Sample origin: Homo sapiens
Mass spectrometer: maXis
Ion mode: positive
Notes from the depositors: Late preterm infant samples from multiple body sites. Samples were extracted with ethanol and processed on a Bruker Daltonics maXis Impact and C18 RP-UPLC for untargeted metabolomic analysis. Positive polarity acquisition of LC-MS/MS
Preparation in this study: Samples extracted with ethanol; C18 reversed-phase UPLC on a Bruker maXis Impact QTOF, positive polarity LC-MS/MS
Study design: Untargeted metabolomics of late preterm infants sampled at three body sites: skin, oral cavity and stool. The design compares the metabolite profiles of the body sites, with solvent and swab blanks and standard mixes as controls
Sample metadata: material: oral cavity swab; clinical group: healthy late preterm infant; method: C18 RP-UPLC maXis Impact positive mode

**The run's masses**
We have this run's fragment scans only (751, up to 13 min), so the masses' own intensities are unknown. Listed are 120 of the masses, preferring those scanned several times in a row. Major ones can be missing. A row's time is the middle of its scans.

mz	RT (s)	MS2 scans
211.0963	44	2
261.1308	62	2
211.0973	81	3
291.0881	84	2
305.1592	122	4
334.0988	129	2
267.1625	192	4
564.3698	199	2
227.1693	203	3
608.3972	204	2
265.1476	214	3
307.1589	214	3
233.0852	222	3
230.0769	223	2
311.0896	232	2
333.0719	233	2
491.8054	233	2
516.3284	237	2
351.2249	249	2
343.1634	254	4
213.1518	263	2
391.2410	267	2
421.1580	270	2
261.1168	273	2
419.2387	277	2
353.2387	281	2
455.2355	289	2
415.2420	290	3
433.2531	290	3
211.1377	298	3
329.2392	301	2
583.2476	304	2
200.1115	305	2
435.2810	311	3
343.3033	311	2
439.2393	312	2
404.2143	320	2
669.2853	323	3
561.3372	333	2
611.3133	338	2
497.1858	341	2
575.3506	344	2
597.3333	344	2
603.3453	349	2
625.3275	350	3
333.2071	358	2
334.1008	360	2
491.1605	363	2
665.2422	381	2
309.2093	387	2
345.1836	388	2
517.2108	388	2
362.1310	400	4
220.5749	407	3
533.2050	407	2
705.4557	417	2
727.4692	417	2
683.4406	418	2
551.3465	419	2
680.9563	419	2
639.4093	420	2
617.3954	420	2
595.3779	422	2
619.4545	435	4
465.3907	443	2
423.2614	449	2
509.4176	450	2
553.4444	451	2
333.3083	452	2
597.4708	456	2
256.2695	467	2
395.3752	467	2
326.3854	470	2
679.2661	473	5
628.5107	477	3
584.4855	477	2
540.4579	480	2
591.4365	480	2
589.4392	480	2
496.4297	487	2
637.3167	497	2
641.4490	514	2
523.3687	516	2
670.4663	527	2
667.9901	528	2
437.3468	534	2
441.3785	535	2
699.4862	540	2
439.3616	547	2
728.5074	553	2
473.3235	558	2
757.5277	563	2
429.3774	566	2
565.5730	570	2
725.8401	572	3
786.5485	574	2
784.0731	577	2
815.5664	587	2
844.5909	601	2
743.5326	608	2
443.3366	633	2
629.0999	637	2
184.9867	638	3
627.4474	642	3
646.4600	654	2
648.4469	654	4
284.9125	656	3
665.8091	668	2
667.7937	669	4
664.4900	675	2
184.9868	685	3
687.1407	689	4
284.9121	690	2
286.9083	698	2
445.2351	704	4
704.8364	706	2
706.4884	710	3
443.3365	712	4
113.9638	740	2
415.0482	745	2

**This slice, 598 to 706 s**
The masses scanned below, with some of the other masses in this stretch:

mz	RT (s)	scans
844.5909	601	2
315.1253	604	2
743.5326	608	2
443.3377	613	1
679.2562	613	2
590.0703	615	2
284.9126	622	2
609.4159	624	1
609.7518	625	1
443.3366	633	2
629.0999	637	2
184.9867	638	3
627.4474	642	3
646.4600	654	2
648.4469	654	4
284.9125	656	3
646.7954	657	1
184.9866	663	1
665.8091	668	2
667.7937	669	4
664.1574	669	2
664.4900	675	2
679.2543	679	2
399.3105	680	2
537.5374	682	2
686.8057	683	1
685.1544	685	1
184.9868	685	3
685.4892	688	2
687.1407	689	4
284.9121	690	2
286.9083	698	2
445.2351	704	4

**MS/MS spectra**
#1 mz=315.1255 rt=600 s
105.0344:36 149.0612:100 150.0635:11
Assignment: [M+H]+ of C18H18O5; probably Diethylene glycol dibenzoate, O=C(OCCOCCOC(=O)c1ccccc1)c1ccccc1 or a near isomer.
Candidates for C18H18O5 [M+H]+, with the chance of each:
Diethylene glycol dibenzoate, O=C(OCCOCCOC(=O)c1ccccc1)c1ccccc1: 0.45
something else: 0.55
Fragment ions:
105.0344 C7H5O+
149.0612 C9H9O2+

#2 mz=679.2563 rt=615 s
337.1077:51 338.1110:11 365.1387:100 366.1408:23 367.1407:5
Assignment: Ranked ion formulas (unconfirmed): C40H39O10+ 0.16.

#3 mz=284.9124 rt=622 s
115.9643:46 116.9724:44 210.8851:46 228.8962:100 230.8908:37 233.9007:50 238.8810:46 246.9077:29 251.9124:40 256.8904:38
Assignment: Likely inorganic or metal-containing ion.

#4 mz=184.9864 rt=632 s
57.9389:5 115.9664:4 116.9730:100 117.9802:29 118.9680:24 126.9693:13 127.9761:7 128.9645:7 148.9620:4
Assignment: Likely inorganic or metal-containing ion.

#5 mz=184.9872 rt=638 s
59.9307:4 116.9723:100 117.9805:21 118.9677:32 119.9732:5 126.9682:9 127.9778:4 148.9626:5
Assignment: Likely inorganic or metal-containing ion.

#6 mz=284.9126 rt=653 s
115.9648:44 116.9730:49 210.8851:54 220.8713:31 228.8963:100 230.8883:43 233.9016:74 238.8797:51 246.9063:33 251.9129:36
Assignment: Likely inorganic or metal-containing ion.

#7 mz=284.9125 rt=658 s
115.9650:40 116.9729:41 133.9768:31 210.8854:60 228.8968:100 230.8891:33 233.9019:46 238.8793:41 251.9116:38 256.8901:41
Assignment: Likely inorganic or metal-containing ion.

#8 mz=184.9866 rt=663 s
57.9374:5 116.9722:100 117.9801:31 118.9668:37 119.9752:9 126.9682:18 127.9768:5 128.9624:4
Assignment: Likely inorganic or metal-containing ion.

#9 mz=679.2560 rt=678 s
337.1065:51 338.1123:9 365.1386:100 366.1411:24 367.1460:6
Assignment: Ranked ion formulas (unconfirmed): C33H43O15+ 0.24.

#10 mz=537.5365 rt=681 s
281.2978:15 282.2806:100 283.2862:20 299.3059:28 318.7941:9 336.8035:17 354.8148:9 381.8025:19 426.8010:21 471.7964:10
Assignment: Tentatively N-[2-(hexadecanoylamino)ethyl]hexadecanamide, CCCCCCCCCCCCCCCC(=O)NCCNC(=O)CCCCCCCCCCCCCCC or a related isomer (C34H68N2O2, [M+H]+). Class: Fatty Acyls.
Fragment ions:
281.2978 C18H37N2+
282.2806 C18H36NO+
299.3059 C18H39N2O+

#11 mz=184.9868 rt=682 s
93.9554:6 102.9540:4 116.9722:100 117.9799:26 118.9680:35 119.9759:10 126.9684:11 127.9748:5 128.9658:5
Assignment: Likely inorganic or metal-containing ion.

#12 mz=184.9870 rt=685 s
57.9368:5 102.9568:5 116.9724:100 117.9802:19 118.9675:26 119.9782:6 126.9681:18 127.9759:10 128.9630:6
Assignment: Likely inorganic or metal-containing ion.

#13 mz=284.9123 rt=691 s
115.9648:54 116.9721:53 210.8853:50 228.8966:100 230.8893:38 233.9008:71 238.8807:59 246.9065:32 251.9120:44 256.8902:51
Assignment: Likely inorganic or metal-containing ion.

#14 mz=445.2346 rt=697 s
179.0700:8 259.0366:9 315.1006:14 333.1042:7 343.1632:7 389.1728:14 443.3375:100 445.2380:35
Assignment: Tentative composition C20H39NaO7P+. Some main peaks are unassigned, so the spectrum may be mixed.

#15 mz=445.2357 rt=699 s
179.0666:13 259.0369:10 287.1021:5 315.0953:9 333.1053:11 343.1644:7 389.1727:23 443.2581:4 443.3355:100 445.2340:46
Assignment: Tentative composition C20H39NaO7P+.

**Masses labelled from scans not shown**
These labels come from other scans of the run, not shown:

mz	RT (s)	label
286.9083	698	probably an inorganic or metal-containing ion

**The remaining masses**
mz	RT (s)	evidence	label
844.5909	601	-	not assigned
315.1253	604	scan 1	likely Diethylene glycol dibenzoate or an isomer, C18H18O5 [M+H]+, usually a lab contaminant
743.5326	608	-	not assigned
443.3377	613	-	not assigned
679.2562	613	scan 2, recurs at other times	not assigned (perhaps background, or a peak's tail)
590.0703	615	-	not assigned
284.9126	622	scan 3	probably an inorganic or metal-containing ion
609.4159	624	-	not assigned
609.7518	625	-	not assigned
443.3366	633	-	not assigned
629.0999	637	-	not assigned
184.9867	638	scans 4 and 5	probably an inorganic or metal-containing ion
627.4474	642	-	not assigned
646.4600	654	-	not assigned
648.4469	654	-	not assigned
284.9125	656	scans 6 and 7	probably an inorganic or metal-containing ion
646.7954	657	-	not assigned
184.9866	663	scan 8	probably an inorganic or metal-containing ion
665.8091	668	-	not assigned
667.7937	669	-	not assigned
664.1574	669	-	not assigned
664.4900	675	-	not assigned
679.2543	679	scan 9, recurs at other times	not assigned (perhaps background, or a peak's tail)
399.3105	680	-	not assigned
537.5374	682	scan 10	tentatively N-[2-(hexadecanoylamino)ethyl]hexadecanamide or an isomer, C34H68N2O2 [M+H]+, usually a lab contaminant
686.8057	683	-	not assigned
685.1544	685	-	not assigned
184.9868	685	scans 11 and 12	probably an inorganic or metal-containing ion
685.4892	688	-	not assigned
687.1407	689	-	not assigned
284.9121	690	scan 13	probably an inorganic or metal-containing ion
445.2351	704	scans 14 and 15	tentatively C20H39NaO7P+ (the spectrum may be mixed)